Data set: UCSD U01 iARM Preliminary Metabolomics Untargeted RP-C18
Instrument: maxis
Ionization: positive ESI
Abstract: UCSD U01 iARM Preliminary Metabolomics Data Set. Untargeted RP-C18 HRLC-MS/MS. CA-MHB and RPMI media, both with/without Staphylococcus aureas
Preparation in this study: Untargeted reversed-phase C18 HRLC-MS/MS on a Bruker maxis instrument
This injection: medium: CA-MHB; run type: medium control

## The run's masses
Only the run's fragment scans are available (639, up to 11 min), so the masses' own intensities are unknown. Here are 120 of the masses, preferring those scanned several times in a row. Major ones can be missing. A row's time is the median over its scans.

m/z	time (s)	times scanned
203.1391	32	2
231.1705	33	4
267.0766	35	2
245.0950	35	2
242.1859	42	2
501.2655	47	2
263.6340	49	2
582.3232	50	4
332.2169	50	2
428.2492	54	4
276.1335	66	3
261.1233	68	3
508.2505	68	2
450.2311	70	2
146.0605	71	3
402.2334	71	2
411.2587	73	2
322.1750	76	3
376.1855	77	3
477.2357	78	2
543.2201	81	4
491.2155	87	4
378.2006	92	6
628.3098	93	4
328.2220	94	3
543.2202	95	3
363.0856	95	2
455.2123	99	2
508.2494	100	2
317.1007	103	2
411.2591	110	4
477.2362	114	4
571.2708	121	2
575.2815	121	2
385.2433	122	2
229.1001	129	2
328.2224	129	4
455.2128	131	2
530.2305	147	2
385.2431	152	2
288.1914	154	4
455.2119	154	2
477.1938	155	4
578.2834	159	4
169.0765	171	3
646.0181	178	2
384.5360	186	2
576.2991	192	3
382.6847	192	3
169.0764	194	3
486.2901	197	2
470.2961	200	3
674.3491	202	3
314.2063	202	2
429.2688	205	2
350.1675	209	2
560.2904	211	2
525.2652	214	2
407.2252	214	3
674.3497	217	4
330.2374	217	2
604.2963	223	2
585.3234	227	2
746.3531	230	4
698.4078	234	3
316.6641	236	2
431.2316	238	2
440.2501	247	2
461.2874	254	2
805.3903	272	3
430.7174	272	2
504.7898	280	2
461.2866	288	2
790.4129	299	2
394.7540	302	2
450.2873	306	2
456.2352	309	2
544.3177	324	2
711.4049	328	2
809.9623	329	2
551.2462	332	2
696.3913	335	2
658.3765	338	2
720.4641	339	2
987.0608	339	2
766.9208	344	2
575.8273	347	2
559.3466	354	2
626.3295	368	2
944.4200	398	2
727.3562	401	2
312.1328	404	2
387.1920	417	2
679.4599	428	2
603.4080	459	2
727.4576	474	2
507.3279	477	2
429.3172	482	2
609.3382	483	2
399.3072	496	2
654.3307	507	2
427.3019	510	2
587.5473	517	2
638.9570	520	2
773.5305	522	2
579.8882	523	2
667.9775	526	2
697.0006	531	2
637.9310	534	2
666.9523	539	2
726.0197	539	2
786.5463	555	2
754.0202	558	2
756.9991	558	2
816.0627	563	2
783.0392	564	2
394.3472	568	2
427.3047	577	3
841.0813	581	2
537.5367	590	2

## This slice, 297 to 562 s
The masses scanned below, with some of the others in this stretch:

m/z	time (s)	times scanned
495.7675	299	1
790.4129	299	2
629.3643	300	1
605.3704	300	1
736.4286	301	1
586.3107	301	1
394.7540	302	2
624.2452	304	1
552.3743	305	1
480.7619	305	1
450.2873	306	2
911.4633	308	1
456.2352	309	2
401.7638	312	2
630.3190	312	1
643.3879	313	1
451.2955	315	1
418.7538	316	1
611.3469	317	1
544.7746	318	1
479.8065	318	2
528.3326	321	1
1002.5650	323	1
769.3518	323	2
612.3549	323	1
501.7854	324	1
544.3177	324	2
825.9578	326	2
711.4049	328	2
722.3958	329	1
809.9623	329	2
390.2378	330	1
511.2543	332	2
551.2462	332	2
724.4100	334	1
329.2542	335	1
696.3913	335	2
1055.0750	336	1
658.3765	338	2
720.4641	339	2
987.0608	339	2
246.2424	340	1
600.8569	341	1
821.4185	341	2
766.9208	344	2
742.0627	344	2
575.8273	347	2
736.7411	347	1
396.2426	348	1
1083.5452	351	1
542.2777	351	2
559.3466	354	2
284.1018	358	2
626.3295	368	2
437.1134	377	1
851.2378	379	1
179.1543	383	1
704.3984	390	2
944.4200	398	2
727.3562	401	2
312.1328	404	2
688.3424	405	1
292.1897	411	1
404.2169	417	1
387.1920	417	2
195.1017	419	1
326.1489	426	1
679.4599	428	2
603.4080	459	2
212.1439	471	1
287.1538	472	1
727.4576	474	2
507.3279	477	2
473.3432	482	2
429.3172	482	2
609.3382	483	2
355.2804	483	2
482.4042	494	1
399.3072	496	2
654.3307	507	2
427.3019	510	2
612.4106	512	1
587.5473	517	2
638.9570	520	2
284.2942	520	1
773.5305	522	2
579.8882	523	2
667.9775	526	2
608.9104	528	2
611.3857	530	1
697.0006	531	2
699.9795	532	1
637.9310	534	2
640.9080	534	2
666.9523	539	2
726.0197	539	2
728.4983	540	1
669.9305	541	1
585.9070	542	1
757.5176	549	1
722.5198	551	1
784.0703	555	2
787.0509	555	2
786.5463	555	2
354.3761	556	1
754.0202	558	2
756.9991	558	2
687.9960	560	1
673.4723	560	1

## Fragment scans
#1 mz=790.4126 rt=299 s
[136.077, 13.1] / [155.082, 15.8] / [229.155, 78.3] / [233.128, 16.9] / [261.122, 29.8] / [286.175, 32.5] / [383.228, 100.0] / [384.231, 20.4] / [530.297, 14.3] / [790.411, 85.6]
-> [M+H]+ of C41H55N7O9; probably CCC(C)C(NC(=O)C1CCCN1C(=O)CNC(=O)C1CCCN1C(=O)C(Cc1ccccc1)NC(=O)C1CCCN1C(=O)C(N)Cc1ccc(O)cc1)C(=O)O or a near isomer.
Fragment ions: 136.077: C8H10NO+ | 155.082: C7H11N2O2+ | 229.155: C11H21N2O3+ | 790.411: C41H56N7O9+ (precursor)

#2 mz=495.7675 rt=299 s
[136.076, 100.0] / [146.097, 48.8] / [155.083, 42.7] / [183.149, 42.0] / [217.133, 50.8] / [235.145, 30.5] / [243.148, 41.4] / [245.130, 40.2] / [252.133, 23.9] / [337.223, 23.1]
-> Unknown.

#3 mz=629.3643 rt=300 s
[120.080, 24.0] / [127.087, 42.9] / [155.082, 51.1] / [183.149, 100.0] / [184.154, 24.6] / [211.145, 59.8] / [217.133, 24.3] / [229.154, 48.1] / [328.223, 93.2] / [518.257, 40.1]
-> [M+H]+ of C32H48N6O7; a weak lead is CCC(C)C(NC(=O)C1CCCN1C(=O)C(Cc1ccccc1)NC(=O)C1CCCN1C(=O)CN)C(=O)NC(C(=O)O)C(C)C or something close to it.
Candidates for C32H48N6O7 [M+H]+, with the chance of each: CCC(C)C(NC(=O)C1CCCN1C(=O)C(Cc1ccccc1)NC(=O)C1CCCN1C(=O)CN)C(=O)NC(C(=O)O)C(C)C, p=0.33 | CC(C)CC(NC(=O)C1CCCN1C(=O)C(Cc1ccccc1)NC(=O)C1CCCN1C(=O)CN)C(=O)NC(C(=O)O)C(C)C (in silico), p=0.04 | not listed, p=0.63
Fragment ions: 120.080: C8H10N+ | 127.087: C6H11N2O+ | 155.082: C7H11N2O2+ | 183.149: C10H19N2O+ | 211.145: C11H19N2O2+ | 229.154: C11H21N2O3+ | 518.257: C25H36N5O7+

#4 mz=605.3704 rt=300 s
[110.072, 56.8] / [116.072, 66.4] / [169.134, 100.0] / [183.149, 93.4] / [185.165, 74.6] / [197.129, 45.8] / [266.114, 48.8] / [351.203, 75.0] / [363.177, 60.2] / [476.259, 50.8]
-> Small ions: 116.072 C5H10NO2+.

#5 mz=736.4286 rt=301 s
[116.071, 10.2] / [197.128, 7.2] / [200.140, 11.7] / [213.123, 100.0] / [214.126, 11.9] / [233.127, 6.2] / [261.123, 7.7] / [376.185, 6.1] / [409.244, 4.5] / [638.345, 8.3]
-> Small ions: 116.071 C5H10NO2+.

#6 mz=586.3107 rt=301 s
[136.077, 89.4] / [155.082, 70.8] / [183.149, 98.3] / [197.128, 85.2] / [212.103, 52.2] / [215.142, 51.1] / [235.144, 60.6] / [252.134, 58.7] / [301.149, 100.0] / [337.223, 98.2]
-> Not annotated.

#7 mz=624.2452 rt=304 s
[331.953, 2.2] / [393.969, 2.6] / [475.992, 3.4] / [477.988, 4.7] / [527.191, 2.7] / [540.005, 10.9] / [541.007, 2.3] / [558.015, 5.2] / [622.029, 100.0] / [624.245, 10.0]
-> Ion formula C29H39N5NaO7S+; adduct and structure open. Another ion of the same compound would help confirm this. Much of the strong signal is not assigned to this ion.

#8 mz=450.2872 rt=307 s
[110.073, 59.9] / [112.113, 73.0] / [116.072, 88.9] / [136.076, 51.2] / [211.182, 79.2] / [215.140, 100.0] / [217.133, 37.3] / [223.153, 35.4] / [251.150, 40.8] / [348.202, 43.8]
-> Small ions: 116.072 C5H10NO2+, 112.113 C7H14N+.

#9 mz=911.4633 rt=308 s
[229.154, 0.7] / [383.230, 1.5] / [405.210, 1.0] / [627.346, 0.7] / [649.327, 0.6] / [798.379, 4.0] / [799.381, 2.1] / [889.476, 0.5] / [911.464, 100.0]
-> Ion formula probably C46H64N8NaO10+.
Candidates for C46H64N8O10 [M+Na]+, with the chance of each: CCC(C)C(NC(=O)C1CCCN1C(=O)CNC(=O)C1CCCN1C(=O)C(Cc1ccccc1)NC(=O)C1CCCN1C(=O)C(Cc1ccc(O)cc1)NC(=O)C(N)C(C)C)C(=O)O, p=0.28 | CC(C)CC(NC(=O)C1CCCN1C(=O)CNC(=O)C1CCCN1C(=O)C(Cc1ccccc1)NC(=O)C1CCCN1C(=O)C(Cc1ccc(O)cc1)NC(=O)C(N)C(C)C)C(=O)O (in silico), p=0.04 | not listed, p=0.68

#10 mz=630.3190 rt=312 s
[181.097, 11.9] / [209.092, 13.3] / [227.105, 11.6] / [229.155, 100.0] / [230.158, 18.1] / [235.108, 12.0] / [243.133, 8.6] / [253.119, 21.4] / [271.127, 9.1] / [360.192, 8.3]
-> Unassigned.

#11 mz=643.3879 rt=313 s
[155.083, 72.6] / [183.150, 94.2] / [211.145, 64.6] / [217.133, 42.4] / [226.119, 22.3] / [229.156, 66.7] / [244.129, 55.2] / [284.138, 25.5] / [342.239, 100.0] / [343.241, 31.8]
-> Ion formula probably C33H51N6O7+. A better scan would help confirm this.
Candidates for C33H50N6O7 [M+H]+, with the chance of each: CCC(C)C(NC(=O)C1CCCN1C(=O)C(Cc1ccccc1)NC(=O)C1CCCN1C(=O)CN)C(=O)NC(CC(C)C)C(=O)O, p=0.06 | CCC(C)C(NC(=O)C(NC(=O)C1CCCN1C(=O)C(Cc1ccccc1)NC(=O)C1CCCN1C(=O)CN)C(C)CC)C(=O)O, p=0.04 | not listed, p=0.90
Fragment ions: 155.083: C7H11N2O2+ | 183.150: C10H19N2O+ | 211.145: C11H19N2O2+ | 226.119: C10H16N3O3+ | 229.156: C11H21N2O3+ | 244.129: C10H18N3O4+

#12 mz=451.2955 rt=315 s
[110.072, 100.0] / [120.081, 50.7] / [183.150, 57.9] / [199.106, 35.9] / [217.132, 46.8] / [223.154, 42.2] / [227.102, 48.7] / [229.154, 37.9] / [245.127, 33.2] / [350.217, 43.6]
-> No annotation.

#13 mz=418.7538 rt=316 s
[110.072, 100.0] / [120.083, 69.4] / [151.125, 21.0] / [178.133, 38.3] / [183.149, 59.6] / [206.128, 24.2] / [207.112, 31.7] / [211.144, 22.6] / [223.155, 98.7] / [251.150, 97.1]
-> Small ions: 151.125 C9H15N2+.

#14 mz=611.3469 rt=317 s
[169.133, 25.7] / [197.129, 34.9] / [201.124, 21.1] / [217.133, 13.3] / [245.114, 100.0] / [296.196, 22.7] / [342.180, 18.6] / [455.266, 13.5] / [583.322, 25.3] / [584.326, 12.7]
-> Neutral losses: C2H4 to 583.322.

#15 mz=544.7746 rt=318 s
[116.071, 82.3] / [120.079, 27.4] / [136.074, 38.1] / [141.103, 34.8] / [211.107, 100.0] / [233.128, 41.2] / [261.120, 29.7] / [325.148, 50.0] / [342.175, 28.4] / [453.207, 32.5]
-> Small ions: 116.071 C5H10NO2+.

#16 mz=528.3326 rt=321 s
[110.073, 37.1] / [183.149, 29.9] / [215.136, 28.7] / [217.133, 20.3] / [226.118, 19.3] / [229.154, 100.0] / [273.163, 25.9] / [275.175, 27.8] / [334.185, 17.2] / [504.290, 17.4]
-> Unassigned.

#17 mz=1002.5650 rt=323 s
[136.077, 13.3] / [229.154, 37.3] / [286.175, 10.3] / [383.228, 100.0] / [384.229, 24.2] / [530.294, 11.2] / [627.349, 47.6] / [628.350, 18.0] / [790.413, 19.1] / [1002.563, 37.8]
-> Likely formula C52H75N9O11 ([M+H]+, ion C52H76N9O11+).
Fragment ions: 136.077: C8H10NO+ | 1002.563: C52H76N9O11+ (precursor)

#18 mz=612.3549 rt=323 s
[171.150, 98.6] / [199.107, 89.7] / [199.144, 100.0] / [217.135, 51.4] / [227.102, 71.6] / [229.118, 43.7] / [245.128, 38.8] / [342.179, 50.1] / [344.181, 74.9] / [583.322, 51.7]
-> Not annotated.

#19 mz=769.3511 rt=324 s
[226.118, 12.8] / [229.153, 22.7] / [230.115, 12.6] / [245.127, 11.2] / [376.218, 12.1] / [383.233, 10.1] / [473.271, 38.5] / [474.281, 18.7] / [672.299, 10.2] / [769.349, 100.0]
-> Likely formula C39H50N6O9 ([M+Na]+, ion C39H50N6NaO9+). Another ion of the same compound would help confirm this.
Fragment ions: 229.153: C9H22N2NaO3+ | 769.349: C39H50N6NaO9+ (precursor)

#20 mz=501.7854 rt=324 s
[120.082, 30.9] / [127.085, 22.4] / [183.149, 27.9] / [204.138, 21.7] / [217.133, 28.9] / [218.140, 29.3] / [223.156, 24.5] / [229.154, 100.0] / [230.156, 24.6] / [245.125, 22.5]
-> Not annotated.

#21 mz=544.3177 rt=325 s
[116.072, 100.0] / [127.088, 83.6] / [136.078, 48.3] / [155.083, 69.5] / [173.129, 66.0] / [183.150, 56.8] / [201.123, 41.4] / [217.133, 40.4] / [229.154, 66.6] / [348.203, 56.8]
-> Small ions: 116.072 C5H10NO2+.

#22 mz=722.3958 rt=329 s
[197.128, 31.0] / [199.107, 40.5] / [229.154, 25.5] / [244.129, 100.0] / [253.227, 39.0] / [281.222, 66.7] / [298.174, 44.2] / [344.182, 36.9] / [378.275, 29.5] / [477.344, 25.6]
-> Unassigned.

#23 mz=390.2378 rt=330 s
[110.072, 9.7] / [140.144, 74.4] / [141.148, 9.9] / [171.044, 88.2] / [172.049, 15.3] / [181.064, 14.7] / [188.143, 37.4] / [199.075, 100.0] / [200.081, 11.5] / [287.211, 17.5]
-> Ion formula probably C21H32N3O4+. A better scan would help confirm this.
Fragment ions: 110.072: C5H8N3+ | 140.144: C9H18N+ | 171.044: C11H7O2+ | 188.143: C13H18N+ | 199.075: C13H11O2+

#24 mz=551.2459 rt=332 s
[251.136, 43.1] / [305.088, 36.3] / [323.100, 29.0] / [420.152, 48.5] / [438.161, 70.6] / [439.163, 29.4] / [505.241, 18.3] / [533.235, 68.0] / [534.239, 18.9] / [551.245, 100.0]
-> Likely formula C27H36N4O7 ([M+Na]+, ion C27H36N4NaO7+). A better scan would help confirm this.
Fragment ions: 420.152: C21H23N3NaO5+ | 505.241: C26H34N4NaO5+ loss of CH2O2 | 533.235: C27H34N4NaO6+ loss of H2O | 551.245: C27H36N4NaO7+ (precursor)

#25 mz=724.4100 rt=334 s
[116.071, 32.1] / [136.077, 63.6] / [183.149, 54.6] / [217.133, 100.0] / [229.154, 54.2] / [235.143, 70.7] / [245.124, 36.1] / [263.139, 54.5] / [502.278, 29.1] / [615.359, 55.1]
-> Small ions: 116.071 C5H10NO2+.

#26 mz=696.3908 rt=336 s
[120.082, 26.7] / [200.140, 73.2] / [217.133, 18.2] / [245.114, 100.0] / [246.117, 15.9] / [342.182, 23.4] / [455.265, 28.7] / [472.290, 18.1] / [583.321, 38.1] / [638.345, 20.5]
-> Unknown.

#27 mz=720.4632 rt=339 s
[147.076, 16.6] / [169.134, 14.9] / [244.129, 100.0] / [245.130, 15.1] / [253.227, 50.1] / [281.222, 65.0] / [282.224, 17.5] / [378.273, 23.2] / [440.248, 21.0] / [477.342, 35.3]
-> Not annotated.

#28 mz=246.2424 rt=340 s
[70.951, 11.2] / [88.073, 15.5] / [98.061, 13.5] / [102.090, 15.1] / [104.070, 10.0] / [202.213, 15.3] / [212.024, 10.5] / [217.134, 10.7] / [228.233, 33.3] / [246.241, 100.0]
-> Ion formula probably C14H32NO2+.

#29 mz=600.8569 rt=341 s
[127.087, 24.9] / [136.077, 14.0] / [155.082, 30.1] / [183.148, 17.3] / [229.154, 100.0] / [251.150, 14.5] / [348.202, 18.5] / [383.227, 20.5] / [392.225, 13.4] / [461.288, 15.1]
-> No annotation.

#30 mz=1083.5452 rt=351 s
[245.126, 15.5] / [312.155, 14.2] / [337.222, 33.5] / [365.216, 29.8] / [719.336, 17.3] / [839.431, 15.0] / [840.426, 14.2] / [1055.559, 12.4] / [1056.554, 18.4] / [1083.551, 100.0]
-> Neutral losses: CO to 1055.559.

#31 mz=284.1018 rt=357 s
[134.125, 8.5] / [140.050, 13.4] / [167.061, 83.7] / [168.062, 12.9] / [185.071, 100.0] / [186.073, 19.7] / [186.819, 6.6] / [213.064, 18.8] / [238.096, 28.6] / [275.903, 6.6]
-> Likely formula C15H13N3O3 ([M+H]+, ion C15H14N3O3+).
Candidates for C15H13N3O3 [M+H]+, with the chance of each: 2-(9H-pyrido[3,4-b]indole-3-carbonylamino)propanoic acid, CC(NC(=O)c1cc2c(cn1)[nH]c1ccccc12)C(=O)O, p=0.51 | CC(NC(=O)c1nccc2c1[nH]c1ccccc12)C(=O)O (in silico), p=0.08 | not listed, p=0.41
Fragment ions: 140.050: C10H6N+ | 167.061: C11H7N2+ | 185.071: C11H9N2O+ loss of C4H5NO2 | 213.064: C12H9N2O2+ loss of C3H5NO | 238.096: C14H12N3O+ loss of CH2O2

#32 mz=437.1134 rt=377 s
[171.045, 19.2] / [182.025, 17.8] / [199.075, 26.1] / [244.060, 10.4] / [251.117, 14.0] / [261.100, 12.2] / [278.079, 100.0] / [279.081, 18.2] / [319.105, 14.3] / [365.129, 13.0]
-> Ion formula C21H22N2NaO5S+; adduct and structure open.
Fragment ions: 261.100: C15H14N2NaO+ | 278.079: C15H13NNaO3+ | 319.105: C17H16N2NaO3+ | 365.129: C19H22N2NaO2S+ loss of C2O3

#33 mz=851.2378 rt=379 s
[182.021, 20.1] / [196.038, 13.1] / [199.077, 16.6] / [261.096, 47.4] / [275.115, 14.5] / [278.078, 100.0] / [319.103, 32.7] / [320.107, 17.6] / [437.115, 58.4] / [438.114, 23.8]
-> Ion formula C42H44N4NaO10S2+; adduct and structure open.

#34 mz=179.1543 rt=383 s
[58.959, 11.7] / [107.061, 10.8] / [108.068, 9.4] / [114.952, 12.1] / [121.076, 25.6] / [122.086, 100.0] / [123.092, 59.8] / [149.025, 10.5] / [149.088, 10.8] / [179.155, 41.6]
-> Likely formula C11H18N2 ([M+H]+, ion C11H19N2+).
Candidates for C11H18N2 [M+H]+, with the chance of each: Cc1cnc(C)c(CCC(C)C)n1, p=0.48 | 3,5-dimethyl-2-(3-methylbutyl)pyrazine, Cc1cnc(CCC(C)C)c(C)n1, p=0.12 | 5-Isopentyl-2,3-dimethylpyrazine, Cc1ncc(CCC(C)C)nc1C, p=0.04 | not listed, p=0.36
Fragment ions: 107.061: C6H7N2+ loss of C5H12 | 121.076: C7H9N2+ loss of C4H10 | 123.092: C7H11N2+ loss of C4H8 | 179.155: C11H19N2+ (precursor)

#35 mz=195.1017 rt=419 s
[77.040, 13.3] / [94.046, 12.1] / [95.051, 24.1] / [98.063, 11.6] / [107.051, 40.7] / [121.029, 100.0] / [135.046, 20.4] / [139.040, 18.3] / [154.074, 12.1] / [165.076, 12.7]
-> Ion formula C11H15O3+; adduct and structure open.
Candidates for C11H14O3 [M+H]+, with the chance of each: Butyl paraben, CCCCOC(=O)c1ccc(O)cc1, p=0.26 | Isobutyl 4-hydroxybenzoate, CC(C)COC(=O)c1ccc(O)cc1, p=0.07 | not listed, p=0.67
Fragment ions: 77.040: C6H5+ | 95.051: C6H7O+ | 107.051: C7H7O+ loss of C4H8O2 | 121.029: C7H5O2+ loss of C4H10O | 135.046: C8H7O2+ loss of C3H8O | 139.040: C7H7O3+ loss of C4H8

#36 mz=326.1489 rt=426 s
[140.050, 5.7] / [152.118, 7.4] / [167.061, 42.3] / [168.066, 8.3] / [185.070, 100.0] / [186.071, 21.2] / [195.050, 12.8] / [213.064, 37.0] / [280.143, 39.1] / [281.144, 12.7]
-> Likely formula C18H19N3O3 ([M+H]+, ion C18H20N3O3+).
Candidates for C18H19N3O3 [M+H]+, with the chance of each: CC(C)CC(NC(=O)c1cc2c(cn1)[nH]c1ccccc12)C(=O)O, p=0.51 | CCC(C)C(NC(=O)c1cc2c(cn1)[nH]c1ccccc12)C(=O)O, p=0.07 | not listed, p=0.42
Fragment ions: 140.050: C10H6N+ | 152.118: C8H14N3+ | 167.061: C11H7N2+ | 185.070: C11H9N2O+ | 280.143: C17H18N3O+ loss of CH2O2

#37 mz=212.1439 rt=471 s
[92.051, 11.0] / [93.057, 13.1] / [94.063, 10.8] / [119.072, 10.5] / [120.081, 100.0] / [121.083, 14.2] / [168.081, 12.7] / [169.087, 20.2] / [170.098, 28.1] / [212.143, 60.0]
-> Likely formula C15H17N ([M+H]+, ion C15H18N+).
Candidates for C15H17N [M+H]+, with the chance of each: N-phenyl-4-propan-2-ylaniline, CC(C)c1ccc(Nc2ccccc2)cc1, p=0.31 | N-phenyl-3-propan-2-ylaniline, CC(C)c1cccc(Nc2ccccc2)c1, p=0.09 | not listed, p=0.60
Fragment ions: 92.051: C6H6N+ | 120.081: C8H10N+ loss of C7H8 | 168.081: C12H10N+ loss of C3H8 | 170.098: C12H12N+ loss of C3H6 | 212.143: C15H18N+ (precursor)

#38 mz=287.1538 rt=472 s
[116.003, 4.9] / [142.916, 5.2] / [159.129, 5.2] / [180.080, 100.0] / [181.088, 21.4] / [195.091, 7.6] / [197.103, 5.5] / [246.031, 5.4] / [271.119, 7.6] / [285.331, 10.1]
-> Ion formula probably C20H19N2+.
Fragment ions: 180.080: C13H10N+ | 195.091: C13H11N2+ loss of C7H8

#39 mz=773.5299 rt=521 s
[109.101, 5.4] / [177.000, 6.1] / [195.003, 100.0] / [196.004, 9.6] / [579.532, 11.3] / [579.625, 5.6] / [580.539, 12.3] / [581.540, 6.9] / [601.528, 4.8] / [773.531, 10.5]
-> Ion formula probably C40H79NaO10P+.
Fragment ions: 195.003: C3H9NaO6P+ | 773.531: C40H79NaO10P+ (precursor)

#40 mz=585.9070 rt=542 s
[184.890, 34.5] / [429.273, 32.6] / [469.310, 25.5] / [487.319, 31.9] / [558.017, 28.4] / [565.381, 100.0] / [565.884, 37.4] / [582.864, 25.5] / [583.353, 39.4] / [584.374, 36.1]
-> Unknown.

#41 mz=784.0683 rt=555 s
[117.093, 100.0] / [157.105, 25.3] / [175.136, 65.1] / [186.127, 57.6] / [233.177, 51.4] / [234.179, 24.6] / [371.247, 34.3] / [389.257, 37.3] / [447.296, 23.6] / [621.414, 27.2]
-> No confident match or formula.

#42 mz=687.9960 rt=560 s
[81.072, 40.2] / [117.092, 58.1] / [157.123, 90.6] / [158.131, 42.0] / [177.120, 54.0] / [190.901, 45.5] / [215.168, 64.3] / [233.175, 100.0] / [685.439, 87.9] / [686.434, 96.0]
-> Small ions: 81.072 C6H9+.

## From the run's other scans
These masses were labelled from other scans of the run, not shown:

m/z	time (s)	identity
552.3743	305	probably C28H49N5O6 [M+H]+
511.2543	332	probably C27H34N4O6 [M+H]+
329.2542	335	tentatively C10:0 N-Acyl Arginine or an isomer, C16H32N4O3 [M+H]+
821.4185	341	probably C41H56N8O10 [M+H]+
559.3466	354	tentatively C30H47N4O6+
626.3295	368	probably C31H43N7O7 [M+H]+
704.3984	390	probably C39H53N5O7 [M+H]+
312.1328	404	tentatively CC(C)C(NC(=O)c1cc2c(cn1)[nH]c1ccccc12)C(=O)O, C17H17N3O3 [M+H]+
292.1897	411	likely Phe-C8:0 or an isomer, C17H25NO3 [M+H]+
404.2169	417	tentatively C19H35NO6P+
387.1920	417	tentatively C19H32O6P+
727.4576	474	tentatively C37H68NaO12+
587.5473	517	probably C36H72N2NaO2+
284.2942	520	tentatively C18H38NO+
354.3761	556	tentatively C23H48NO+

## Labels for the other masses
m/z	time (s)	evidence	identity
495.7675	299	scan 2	unknown
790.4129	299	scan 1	likely CCC(C)C(NC(=O)C1CCCN1C(=O)CNC(=O)C1CCCN1C(=O)C(Cc1ccccc1)NC(=O)C1CCCN1C(=O)C(N)Cc1ccc(O)cc1)C(=O)O or an isomer, C41H55N7O9 [M+H]+
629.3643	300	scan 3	tentatively CCC(C)C(NC(=O)C1CCCN1C(=O)C(Cc1ccccc1)NC(=O)C1CCCN1C(=O)CN)C(=O)NC(C(=O)O)C(C)C or an isomer, C32H48N6O7 [M+H]+
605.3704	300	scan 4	unknown
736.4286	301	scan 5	unknown
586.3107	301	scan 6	unknown
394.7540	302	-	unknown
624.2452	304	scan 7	probably C29H39N5NaO7S+ (the spectrum may be mixed)
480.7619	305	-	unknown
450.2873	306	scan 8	unknown
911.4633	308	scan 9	tentatively C46H64N8NaO10+
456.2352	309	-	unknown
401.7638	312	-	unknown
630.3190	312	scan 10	unknown
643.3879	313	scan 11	tentatively C33H51N6O7+
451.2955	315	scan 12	unknown
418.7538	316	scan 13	unknown
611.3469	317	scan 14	unknown
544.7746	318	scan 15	unknown
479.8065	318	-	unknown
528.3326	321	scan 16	unknown
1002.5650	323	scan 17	probably C52H75N9O11 [M+H]+
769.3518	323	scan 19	probably C39H50N6O9 [M+Na]+
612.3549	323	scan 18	unknown
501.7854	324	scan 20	unknown
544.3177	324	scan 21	unknown
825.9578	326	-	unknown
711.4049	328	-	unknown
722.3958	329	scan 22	unknown
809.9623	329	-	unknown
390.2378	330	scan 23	tentatively C21H32N3O4+
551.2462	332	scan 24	probably C27H36N4O7 [M+Na]+
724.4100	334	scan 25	unknown
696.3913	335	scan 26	unknown
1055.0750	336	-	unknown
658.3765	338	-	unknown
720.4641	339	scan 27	unknown
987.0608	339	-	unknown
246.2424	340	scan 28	tentatively C14H32NO2+
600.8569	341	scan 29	unknown
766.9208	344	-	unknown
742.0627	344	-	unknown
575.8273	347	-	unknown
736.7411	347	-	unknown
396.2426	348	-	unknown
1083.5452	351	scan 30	unknown
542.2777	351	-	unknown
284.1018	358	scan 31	probably C15H13N3O3 [M+H]+
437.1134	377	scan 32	C21H22N2NaO5S+
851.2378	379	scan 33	C42H44N4NaO10S2+
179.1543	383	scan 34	probably C11H18N2 [M+H]+
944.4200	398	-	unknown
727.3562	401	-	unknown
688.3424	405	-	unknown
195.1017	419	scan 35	C11H15O3+
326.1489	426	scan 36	probably C18H19N3O3 [M+H]+
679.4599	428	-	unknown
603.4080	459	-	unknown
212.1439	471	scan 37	probably C15H17N [M+H]+
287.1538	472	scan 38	tentatively C20H19N2+
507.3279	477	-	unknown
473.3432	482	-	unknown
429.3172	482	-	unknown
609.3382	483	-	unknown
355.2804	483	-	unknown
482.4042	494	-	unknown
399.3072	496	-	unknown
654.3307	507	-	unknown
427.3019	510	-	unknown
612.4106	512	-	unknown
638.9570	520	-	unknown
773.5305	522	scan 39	tentatively C40H79NaO10P+
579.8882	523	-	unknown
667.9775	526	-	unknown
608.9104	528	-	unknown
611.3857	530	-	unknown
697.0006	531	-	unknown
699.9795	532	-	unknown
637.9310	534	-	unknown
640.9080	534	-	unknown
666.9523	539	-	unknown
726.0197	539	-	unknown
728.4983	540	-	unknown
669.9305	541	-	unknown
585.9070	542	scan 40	unknown
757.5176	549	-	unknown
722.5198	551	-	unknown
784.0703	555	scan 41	unknown
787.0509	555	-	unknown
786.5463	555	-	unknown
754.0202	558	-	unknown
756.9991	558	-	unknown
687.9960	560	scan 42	unknown
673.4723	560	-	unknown